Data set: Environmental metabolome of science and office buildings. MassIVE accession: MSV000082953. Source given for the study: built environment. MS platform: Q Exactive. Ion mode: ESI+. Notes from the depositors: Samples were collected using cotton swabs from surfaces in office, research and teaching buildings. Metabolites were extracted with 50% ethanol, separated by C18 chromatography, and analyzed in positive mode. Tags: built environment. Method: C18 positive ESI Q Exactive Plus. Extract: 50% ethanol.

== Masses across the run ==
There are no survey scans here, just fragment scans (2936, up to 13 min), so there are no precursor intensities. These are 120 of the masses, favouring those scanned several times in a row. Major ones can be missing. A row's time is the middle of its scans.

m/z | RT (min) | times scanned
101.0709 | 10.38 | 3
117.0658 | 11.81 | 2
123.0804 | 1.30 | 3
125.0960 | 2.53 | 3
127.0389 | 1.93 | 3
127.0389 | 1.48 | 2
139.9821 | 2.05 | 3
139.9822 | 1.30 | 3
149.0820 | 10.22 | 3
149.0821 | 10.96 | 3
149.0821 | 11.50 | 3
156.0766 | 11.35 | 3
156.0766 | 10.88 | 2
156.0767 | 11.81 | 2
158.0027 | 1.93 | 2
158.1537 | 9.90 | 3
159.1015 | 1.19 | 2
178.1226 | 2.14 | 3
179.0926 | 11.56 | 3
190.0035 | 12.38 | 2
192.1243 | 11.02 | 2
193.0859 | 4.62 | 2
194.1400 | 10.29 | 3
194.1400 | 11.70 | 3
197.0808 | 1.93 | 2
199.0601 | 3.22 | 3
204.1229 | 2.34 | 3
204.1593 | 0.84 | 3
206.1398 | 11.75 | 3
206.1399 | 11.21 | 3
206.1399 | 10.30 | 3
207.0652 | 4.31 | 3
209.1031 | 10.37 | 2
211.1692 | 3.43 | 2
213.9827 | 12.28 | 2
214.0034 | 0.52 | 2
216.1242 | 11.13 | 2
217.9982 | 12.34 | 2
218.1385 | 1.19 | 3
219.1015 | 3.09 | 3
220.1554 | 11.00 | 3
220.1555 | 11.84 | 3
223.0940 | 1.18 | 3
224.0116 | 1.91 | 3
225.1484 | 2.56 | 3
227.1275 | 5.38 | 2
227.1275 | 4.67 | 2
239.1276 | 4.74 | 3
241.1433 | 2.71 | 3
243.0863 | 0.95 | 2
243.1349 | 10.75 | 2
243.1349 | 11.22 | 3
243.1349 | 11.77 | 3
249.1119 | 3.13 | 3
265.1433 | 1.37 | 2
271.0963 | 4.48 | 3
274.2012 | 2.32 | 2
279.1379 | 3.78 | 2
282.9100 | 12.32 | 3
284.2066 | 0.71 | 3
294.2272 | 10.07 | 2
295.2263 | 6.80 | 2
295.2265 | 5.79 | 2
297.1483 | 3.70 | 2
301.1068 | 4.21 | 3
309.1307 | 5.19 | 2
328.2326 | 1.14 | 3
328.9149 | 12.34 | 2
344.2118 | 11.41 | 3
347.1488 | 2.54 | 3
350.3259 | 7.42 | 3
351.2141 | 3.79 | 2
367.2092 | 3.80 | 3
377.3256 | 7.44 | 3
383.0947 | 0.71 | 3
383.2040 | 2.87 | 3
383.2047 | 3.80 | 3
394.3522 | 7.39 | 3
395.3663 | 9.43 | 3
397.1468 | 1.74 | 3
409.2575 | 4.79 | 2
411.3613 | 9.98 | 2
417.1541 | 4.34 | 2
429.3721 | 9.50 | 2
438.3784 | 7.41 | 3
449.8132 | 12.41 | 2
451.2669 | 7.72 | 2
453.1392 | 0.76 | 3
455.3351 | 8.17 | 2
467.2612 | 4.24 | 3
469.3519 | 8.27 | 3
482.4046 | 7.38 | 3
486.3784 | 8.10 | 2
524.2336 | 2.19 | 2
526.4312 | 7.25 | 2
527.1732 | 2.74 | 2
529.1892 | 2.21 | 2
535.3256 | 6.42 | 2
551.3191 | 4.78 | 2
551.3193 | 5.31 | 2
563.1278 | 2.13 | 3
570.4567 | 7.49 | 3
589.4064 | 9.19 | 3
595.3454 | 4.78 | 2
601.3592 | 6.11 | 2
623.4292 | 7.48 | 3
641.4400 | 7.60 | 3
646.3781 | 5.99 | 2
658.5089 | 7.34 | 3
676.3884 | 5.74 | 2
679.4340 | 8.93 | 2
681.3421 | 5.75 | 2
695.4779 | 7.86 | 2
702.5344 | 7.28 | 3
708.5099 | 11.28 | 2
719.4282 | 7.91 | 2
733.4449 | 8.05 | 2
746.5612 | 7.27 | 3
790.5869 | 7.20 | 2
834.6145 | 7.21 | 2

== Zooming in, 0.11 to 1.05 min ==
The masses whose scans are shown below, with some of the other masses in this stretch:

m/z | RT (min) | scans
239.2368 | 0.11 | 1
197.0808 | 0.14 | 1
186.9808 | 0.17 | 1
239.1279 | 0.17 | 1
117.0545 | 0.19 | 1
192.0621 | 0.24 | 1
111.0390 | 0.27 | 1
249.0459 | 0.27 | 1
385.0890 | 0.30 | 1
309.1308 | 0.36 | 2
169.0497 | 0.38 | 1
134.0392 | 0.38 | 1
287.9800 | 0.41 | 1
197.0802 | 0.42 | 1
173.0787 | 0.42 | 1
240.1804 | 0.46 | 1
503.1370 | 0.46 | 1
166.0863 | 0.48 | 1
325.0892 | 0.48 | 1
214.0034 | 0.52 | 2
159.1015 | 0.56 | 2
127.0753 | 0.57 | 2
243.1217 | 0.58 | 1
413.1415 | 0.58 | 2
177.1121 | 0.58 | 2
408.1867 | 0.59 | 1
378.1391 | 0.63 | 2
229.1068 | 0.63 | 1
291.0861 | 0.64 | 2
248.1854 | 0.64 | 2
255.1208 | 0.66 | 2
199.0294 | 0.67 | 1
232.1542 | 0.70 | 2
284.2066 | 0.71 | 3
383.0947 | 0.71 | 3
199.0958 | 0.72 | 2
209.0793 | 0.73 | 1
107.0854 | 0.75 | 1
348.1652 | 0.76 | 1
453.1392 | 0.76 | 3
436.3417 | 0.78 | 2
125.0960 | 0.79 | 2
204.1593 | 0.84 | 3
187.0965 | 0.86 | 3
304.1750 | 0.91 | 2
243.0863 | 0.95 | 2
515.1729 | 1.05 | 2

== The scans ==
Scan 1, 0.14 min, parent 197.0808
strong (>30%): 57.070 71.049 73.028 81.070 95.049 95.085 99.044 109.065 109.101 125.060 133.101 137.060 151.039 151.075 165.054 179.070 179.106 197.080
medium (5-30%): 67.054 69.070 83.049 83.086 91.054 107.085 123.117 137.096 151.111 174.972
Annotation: Likely formula C10H12O4 ([M+H]+, ion C10H13O4+). Confidence 0.77.
Assigned peaks:
197.080 C10H13O4+ (precursor)
179.070 C10H11O3+ (H2O lost)
165.054 C9H9O3+ (CH4O lost)
151.075 C9H11O2+ (CH2O2 lost)
151.039 C8H7O3+ (C2H6O lost)
137.060 C8H9O2+ (C2H4O2 lost)
125.060 C7H9O2+ (C3H4O2 lost)
109.101 C8H13+ (C2O4 lost)
109.065 C7H9O+ (C3H4O3 lost)
107.085 C8H11+ (C2H2O4 lost)
99.044 C5H7O2+ (C5H6O2 lost)
95.085 C7H11+
95.049 C6H7O+
91.054 C7H7+
83.086 C6H11+
83.049 C5H7O+
81.070 C6H9+
73.028 C3H5O2+
71.049 C4H7O+
69.070 C5H9+
67.054 C5H7+
57.070 C4H9+

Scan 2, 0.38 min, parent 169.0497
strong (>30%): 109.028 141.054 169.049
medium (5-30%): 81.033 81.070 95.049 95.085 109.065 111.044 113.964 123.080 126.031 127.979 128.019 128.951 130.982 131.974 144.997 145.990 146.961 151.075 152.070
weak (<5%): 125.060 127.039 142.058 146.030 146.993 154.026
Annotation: Likely formula C8H8O4 ([M+H]+, ion C8H9O4+). Confidence 0.94.
Assigned peaks:
169.049 C8H9O4+ (precursor)
141.054 C7H9O3+ (CO lost)
126.031 C6H6O3+•
111.044 C6H7O2+ (C2H2O2 lost)
109.028 C6H5O2+ (C2H4O2 lost)
95.049 C6H7O+ (C2H2O3 lost)
81.070 C6H9+ (C2O4 lost)
81.033 C5H5O+ (C3H4O3 lost)
Chance of each structure for C8H8O4 [M+H]+:
2,6-Dimethoxyquinone, COC1=CC(=O)C=C(OC)C1=O: 9%
2,5-dihydroxy-4-methoxybenzaldehyde, COc1cc(O)c(C=O)cc1O: 5%
something else: 86%

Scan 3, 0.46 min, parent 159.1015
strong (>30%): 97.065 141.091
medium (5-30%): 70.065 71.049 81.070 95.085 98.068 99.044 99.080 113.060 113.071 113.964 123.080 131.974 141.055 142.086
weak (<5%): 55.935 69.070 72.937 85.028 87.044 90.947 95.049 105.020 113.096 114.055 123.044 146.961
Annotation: C8H15O3+ fits the precursor's mass; [M+H]+ of C8H14O3. Structure not assigned.
Assigned peaks:
141.091 C8H13O2+ (H2O lost)
113.096 C7H13O+ (CH2O2 lost)
113.060 C6H9O2+ (C2H6O lost)
99.080 C6H11O+ (C2H4O2 lost)
99.044 C5H7O2+ (C3H8O lost)
97.065 C6H9O+ (C2H6O2 lost)
95.085 C7H11+ (CH2O2 + H2O lost)
95.049 C6H7O+
85.028 C4H5O2+ (C4H10O lost)
81.070 C6H9+ (C2H6O3 lost)
71.049 C4H7O+ (C4H8O2 lost)
69.070 C5H9+ (C3H6O3 lost)

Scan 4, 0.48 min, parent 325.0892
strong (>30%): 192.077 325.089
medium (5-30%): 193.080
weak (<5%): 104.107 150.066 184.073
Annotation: Likely formula C13H18O8 ([M+Na]+, ion C13H18NaO8+). Confidence 0.93. Likely class: Organooxygen compounds. Another ion of the same compound would help confirm this.

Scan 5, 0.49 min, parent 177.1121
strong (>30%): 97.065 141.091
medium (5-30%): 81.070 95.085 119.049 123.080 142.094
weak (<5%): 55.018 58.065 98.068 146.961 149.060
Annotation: Likely formula C8H16O4 ([M+H]+, ion C8H17O4+). Confidence 0.96.
Assigned peaks:
141.091 C8H13O2+ (2 H2O lost)
97.065 C6H9O+
95.085 C7H11+
81.070 C6H9+
Chance of each structure for C8H16O4 [M+H]+:
CC(O)C1(O)CCC(O)OC1C (in silico): 18%
2,3-Dihydropyrenophorolic acid, CC(O)CCC(O)CCC(=O)O: 4%
something else: 78%

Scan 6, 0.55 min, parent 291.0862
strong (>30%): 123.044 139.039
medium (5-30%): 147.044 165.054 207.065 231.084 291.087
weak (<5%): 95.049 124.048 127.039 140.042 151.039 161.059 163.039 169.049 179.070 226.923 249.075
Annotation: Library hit: epicatechin; C15H14O6; [M+H]+; OC1Cc2c(O)cc(O)cc2OC1c1ccc(O)c(O)c1. The isomer 3`,4,4`,5,7-Pentahydroxyflavan (Oc1cc(O)c2c(c1)OC(c1ccc(O)c(O)c1)CC2O) fits about as well.
Assigned peaks:
291.087 C15H15O6+ (precursor)
249.075 C13H13O5+ (C2H2O lost)
207.065 C11H11O4+ (C4H4O2 lost)
179.070 C10H11O3+
169.049 C8H9O4+
165.054 C9H9O3+
163.039 C9H7O3+
161.059 C10H9O2+
151.039 C8H7O3+
147.044 C9H7O2+
139.039 C7H7O3+
123.044 C7H7O2+
95.049 C6H7O+

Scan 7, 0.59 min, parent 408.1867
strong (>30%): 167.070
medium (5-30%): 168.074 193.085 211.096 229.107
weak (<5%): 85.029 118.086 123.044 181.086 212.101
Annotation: Tentatively COc1cc(CC(O)CO)cc(OC)c1OC1OC(CO)C(O)C(O)C1O or a related isomer (C17H26O10, [M+NH4]+). Confidence 0.53.
Assigned peaks:
229.107 C11H17O5+
211.096 C11H15O4+
193.085 C11H13O3+
167.070 C9H11O3+

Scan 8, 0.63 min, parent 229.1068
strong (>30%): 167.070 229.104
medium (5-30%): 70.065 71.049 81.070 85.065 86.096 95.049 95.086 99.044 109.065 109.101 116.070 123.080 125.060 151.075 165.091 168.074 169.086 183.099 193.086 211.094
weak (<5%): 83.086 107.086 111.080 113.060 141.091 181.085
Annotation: Formula only (level 4): C11H16O5, [M+H]+.
Assigned peaks:
229.104 C11H17O5+ (precursor)
193.086 C11H13O3+ (2 H2O lost)
181.085 C10H13O3+ (CH4O2 lost)
169.086 C9H13O3+ (C2H4O2 lost)
167.070 C9H11O3+ (C2H6O2 lost)
165.091 C10H13O2+ (CH2O2 + H2O lost)
151.075 C9H11O2+ (C2H6O3 lost)
141.091 C8H13O2+ (C3H4O3 lost)
125.060 C7H9O2+
113.060 C6H9O2+
111.080 C7H11O+
109.101 C8H13+
109.065 C7H9O+
107.086 C8H11+
99.044 C5H7O2+
95.086 C7H11+
95.049 C6H7O+
85.065 C5H9O+
83.086 C6H11+
81.070 C6H9+
71.049 C4H7O+

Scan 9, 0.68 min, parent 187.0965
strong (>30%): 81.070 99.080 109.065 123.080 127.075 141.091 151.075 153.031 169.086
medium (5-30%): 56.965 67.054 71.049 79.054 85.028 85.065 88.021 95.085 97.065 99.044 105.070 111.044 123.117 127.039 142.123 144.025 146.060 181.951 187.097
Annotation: Likely formula C9H14O4 ([M+H]+, ion C9H15O4+). Confidence 0.92.
Assigned peaks:
187.097 C9H15O4+ (precursor)
169.086 C9H13O3+ (H2O lost)
151.075 C9H11O2+ (2 H2O lost)
141.091 C8H13O2+ (CH2O2 lost)
127.075 C7H11O2+ (C2H4O2 lost)
127.039 C6H7O3+ (C3H8O lost)
111.044 C6H7O2+ (C3H8O2 lost)
109.065 C7H9O+ (C2H6O3 lost)
105.070 C8H9+
99.080 C6H11O+ (C3H4O3 lost)
99.044 C5H7O2+ (C4H8O2 lost)
97.065 C6H9O+ (C3H6O3 lost)
95.085 C7H11+ (C2H4O4 lost)
85.065 C5H9O+
85.028 C4H5O2+
81.070 C6H9+
79.054 C6H7+
71.049 C4H7O+
67.054 C5H7+

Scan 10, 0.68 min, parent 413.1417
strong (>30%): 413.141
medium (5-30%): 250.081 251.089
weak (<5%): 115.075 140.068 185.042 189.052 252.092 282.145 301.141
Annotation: Comes out with scan 7, and the two masses fit one molecule, C17H26O10, as [M+NH4]+ there and [M+Na]+ here. So this ion is probably C17H26NaO10+.
Assigned peaks:
413.141 C17H26NaO10+ (precursor)
301.141 C16H22NaO4+
251.089 C11H16NaO5+
250.081 C11H15NaO5+•
189.052 C9H10NaO3+
185.042 C6H10NaO5+
Chance of each structure for C17H26O10 [M+Na]+:
COc1cc(CC(O)CO)cc(OC)c1OC1OC(CO)C(O)C(O)C1O: 48%
something else: 52%

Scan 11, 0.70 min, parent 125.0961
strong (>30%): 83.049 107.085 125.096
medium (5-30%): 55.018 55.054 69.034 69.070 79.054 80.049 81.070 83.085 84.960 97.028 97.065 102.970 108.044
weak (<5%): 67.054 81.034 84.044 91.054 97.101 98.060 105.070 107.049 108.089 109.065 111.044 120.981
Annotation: The ion is C8H13O+. May be an in-source fragment. Confidence 1.00.
Assigned peaks:
109.065 C7H9O+ (CH4 lost)
107.085 C8H11+ (H2O lost)
97.101 C7H13+ (CO lost)
97.065 C6H9O+ (C2H4 lost)
91.054 C7H7+
83.085 C6H11+ (C2H2O lost)
83.049 C5H7O+ (C3H6 lost)
81.070 C6H9+ (C2H4O lost)
81.034 C5H5O+ (C3H8 lost)
79.054 C6H7+ (C2H6O lost)
69.070 C5H9+ (C3H4O lost)
69.034 C4H5O+ (C4H8 lost)
67.054 C5H7+ (C3H6O lost)
55.054 C4H7+ (C4H6O lost)
55.018 C3H3O+ (C5H10 lost)

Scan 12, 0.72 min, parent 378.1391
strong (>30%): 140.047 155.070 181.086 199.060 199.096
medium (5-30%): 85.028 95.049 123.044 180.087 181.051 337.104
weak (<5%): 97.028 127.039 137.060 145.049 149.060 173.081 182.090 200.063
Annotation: Glucosyringic acid, COc1cc(C(=O)O)cc(OC)c1OC1OC(CO)C(O)C(O)C1O or a close isomer (C15H20O10, [M+NH4]+). Confidence 0.94.
Assigned peaks:
199.096 C10H15O4+
199.060 C9H11O5+
181.086 C10H13O3+
180.087 C6H14NO5+
155.070 C8H11O3+
145.049 C6H9O4+
140.047 C7H8O3+•
123.044 C7H7O2+
95.049 C6H7O+
85.028 C4H5O2+
Chance of each structure for C15H20O10 [M+NH4]+:
Glucosyringic acid, COc1cc(C(=O)O)cc(OC)c1OC1OC(CO)C(O)C(O)C1O: 35%
Benzoic acid + 1O, 2MeO, O-Hex, COc1cc(C(=O)OC2OC(CO)C(O)C(O)C2O)cc(OC)c1O: 18%
something else: 47%

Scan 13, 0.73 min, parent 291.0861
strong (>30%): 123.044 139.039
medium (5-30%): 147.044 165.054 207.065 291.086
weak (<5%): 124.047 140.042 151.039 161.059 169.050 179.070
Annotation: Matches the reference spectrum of epicatechin. Formula C15H14O6, ion [M+H]+, structure Oc1cc(O)c2c(c1)OC(c1ccc(O)c(O)c1)C(O)C2. The spectrum does not separate it from 3`,4,4`,5,7-Pentahydroxyflavan (Oc1cc(O)c2c(c1)OC(c1ccc(O)c(O)c1)CC2O).
Assigned peaks:
291.086 C15H15O6+ (precursor)
207.065 C11H11O4+ (C4H4O2 lost)
179.070 C10H11O3+
169.050 C8H9O4+
165.054 C9H9O3+
161.059 C10H9O2+
151.039 C8H7O3+
147.044 C9H7O2+
139.039 C7H7O3+
123.044 C7H7O2+

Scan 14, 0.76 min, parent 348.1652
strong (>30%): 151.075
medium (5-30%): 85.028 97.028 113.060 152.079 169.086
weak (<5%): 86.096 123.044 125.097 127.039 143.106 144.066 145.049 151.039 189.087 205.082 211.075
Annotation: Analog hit: 3-[4-[(2S,3R,4S,5S,6R)-3,4,5-trihydroxy-6-(hydroxymethyl)oxan-2-yl]oxyphenyl]prop-2-enoic acid | O=C(O)C=Cc1ccc(OC2OC(CO)C(O)C(O)C2O)cc1 | [M+NH4]+ | delta +4.0313 | +H4. Ion C15H26NO8+, neutral C15H22O8. The scaffold is a hypothesis.
Assigned peaks:
169.086 C9H13O3+
151.075 C9H11O2+
145.049 C6H9O4+
127.039 C6H7O3+
123.044 C7H7O2+
113.060 C6H9O2+
97.028 C5H5O2+
85.028 C4H5O2+

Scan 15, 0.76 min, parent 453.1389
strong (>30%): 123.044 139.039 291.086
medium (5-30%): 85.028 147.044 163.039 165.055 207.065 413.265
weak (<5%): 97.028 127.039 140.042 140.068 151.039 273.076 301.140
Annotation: Likely formula C21H24O11 ([M+H]+, ion C21H25O11+). Confidence 0.98.
Assigned peaks:
291.086 C15H15O6+
273.076 C15H13O5+
207.065 C11H11O4+
165.055 C9H9O3+
163.039 C9H7O3+
151.039 C8H7O3+
147.044 C9H7O2+
139.039 C7H7O3+
123.044 C7H7O2+
85.028 C4H5O2+
Chance of each structure for C21H24O11 [M+H]+:
Catechin 7-O-glucopyranoside, OCC1OC(Oc2cc(O)c3c(c2)OC(c2ccc(O)c(O)c2)C(O)C3)C(O)C(O)C1O: 50%
Catechin-5-O-glucoside, OCC1OC(Oc2cc(O)cc3c2CC(O)C(c2ccc(O)c(O)c2)O3)C(O)C(O)C1O: 17%
Catechin 4'-O-glucopyranoside, OCC1OC(Oc2ccc(C3Oc4cc(O)cc(O)c4CC3O)cc2O)C(O)C(O)C1O: 7%
Catechin 3'-glucoside, OCC1OC(Oc2cc(C3Oc4cc(O)cc(O)c4CC3O)ccc2O)C(O)C(O)C1O: 5%
something else: 21%

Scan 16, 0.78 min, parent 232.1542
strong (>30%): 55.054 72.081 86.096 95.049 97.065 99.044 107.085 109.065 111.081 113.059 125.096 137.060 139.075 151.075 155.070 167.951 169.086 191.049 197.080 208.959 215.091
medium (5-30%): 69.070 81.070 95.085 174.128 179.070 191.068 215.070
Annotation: The ion is C11H22NO4+. Confidence 0.99.
Assigned peaks:
169.086 C9H13O3+
155.070 C8H11O3+
151.075 C9H11O2+
139.075 C8H11O2+
137.060 C8H9O2+
113.059 C6H9O2+
111.081 C7H11O+
109.065 C7H9O+
107.085 C8H11+
99.044 C5H7O2+
97.065 C6H9O+
95.085 C7H11+
95.049 C6H7O+
81.070 C6H9+
69.070 C5H9+
55.054 C4H7+

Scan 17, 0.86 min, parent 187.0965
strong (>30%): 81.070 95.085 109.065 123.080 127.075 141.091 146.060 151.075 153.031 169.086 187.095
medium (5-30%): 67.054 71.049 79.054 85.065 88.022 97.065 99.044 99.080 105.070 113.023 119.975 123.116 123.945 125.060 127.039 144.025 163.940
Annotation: The ion is C9H15O4+. Confidence 1.00.
Assigned peaks:
187.095 C9H15O4+ (precursor)
169.086 C9H13O3+ (H2O lost)
151.075 C9H11O2+ (2 H2O lost)
141.091 C8H13O2+ (CH2O2 lost)
127.075 C7H11O2+ (C2H4O2 lost)
127.039 C6H7O3+ (C3H8O lost)
125.060 C7H9O2+ (C2H6O2 lost)
113.023 C5H5O3+ (C4H10O lost)
109.065 C7H9O+ (C2H6O3 lost)
105.070 C8H9+
99.080 C6H11O+ (C3H4O3 lost)
99.044 C5H7O2+ (C4H8O2 lost)
97.065 C6H9O+ (C3H6O3 lost)
95.085 C7H11+ (C2H4O4 lost)
85.065 C5H9O+
81.070 C6H9+
79.054 C6H7+
71.049 C4H7O+
67.054 C5H7+

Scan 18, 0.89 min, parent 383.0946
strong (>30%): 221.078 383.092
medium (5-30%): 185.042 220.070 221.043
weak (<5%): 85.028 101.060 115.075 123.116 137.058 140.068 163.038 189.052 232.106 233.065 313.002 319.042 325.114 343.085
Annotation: Likely formula C15H20O10 ([M+Na]+, ion C15H20NaO10+). Confidence 0.96.
Assigned peaks:
383.092 C15H20NaO10+ (precursor)
233.065 C9H13O7+
221.078 C10H14NaO4+
221.043 C9H10NaO5+
220.070 C10H13NaO4+•
185.042 C6H10NaO5+
163.038 C9H7O3+
115.075 C6H11O2+
101.060 C5H9O2+
Chance of each structure for C15H20O10 [M+Na]+:
Benzoic acid + 1O, 2MeO, O-Hex, COc1cc(C(=O)OC2OC(CO)C(O)C(O)C2O)cc(OC)c1O: 11%
Glucosyringic acid, COc1cc(C(=O)O)cc(OC)c1OC1OC(CO)C(O)C(O)C1O: 9%
COc1cc(C(=O)OC2OC(CO)C(O)C(O)C2O)cc(O)c1OC: 3%
something else: 77%

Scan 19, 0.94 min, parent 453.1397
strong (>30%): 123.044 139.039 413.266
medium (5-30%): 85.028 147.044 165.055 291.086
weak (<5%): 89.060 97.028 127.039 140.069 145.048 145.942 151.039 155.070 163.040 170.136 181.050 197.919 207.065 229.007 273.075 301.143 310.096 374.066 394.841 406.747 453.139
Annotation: Likely formula C21H24O11 ([M+H]+, ion C21H25O11+). Confidence 0.96.
Assigned peaks:
453.139 C21H25O11+ (precursor)
291.086 C15H15O6+
207.065 C11H11O4+
165.055 C9H9O3+
147.044 C9H7O2+
139.039 C7H7O3+
123.044 C7H7O2+
89.060 C4H9O2+
85.028 C4H5O2+
Chance of each structure for C21H24O11 [M+H]+:
Catechin 7-O-glucopyranoside, OCC1OC(Oc2cc(O)c3c(c2)OC(c2ccc(O)c(O)c2)C(O)C3)C(O)C(O)C1O: 50%
Catechin-5-O-glucoside, OCC1OC(Oc2cc(O)cc3c2CC(O)C(c2ccc(O)c(O)c2)O3)C(O)C(O)C1O: 17%
Catechin 4'-O-glucopyranoside, OCC1OC(Oc2ccc(C3Oc4cc(O)cc(O)c4CC3O)cc2O)C(O)C(O)C1O: 7%
Catechin 3'-glucoside, OCC1OC(Oc2cc(C3Oc4cc(O)cc(O)c4CC3O)ccc2O)C(O)C(O)C1O: 5%
something else: 21%

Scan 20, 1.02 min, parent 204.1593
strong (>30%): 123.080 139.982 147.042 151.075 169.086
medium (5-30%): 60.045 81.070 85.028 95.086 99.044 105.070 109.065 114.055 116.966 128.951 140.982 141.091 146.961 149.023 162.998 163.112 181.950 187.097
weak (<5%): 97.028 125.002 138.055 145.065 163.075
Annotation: Tentative composition C10H22NO3+. A better scan would help confirm this. Some main peaks are unassigned, so the spectrum may be mixed.

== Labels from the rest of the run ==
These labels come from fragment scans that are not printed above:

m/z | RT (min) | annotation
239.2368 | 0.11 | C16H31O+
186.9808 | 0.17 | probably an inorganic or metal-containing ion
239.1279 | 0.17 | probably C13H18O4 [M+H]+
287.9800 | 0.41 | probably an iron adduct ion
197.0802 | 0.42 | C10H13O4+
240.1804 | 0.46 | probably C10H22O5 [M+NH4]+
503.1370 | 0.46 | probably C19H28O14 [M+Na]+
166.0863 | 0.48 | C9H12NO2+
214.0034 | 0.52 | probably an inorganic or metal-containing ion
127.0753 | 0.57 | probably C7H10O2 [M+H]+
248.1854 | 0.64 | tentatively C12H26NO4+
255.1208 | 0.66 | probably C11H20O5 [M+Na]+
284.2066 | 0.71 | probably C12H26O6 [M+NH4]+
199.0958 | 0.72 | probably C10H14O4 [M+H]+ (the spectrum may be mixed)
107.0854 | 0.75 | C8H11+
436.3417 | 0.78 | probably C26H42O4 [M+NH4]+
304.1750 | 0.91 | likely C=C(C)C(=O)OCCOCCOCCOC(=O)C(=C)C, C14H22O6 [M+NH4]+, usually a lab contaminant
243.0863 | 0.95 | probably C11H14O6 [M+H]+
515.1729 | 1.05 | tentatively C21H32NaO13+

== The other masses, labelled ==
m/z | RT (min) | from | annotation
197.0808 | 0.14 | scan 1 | probably C10H12O4 [M+H]+
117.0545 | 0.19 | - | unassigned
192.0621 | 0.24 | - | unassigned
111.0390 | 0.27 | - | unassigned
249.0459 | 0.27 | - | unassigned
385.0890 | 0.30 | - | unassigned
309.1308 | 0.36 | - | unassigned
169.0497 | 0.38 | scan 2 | probably C8H8O4 [M+H]+
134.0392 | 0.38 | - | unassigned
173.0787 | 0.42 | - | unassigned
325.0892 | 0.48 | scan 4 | probably C13H18O8 [M+Na]+
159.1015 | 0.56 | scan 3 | probably C8H14O3 [M+H]+
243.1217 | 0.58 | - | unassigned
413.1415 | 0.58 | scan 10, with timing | probably [M+Na]+ of the molecule that gives 408.1867 (tentatively COc1cc(CC(O)CO)cc(OC)c1OC1OC(CO)C(O)C(O)C1O or an isomer)
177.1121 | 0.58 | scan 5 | probably C8H16O4 [M+H]+
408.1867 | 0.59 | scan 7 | tentatively COc1cc(CC(O)CO)cc(OC)c1OC1OC(CO)C(O)C(O)C1O or an isomer, C17H26O10 [M+NH4]+
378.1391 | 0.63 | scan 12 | Glucosyringic acid or an isomer, C15H20O10 [M+NH4]+
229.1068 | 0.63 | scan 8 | probably C11H16O5 [M+H]+
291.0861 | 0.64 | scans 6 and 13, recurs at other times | putatively epicatechin or an isomer, C15H14O6 [M+H]+ (perhaps background, or a peak's tail)
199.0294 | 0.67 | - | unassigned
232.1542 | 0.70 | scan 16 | C11H22NO4+
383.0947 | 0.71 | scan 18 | probably C15H20O10 [M+Na]+
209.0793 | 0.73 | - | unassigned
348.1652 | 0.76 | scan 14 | probably C15H22O8 [M+NH4]+
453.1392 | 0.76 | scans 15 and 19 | probably C21H24O11 [M+H]+
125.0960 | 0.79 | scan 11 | C8H13O+
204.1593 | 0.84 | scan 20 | tentatively C10H22NO3+ (the spectrum may be mixed)
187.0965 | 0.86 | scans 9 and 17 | probably C9H14O4 [M+H]+

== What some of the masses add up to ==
- At 0.59 min, 2 masses probably come from one molecule, tentatively COc1cc(CC(O)CO)cc(OC)c1OC1OC(CO)C(O)C(O)C1O or an isomer (C17H26O10): 408.1867 [M+NH4]+ and 413.1415 [M+Na]+.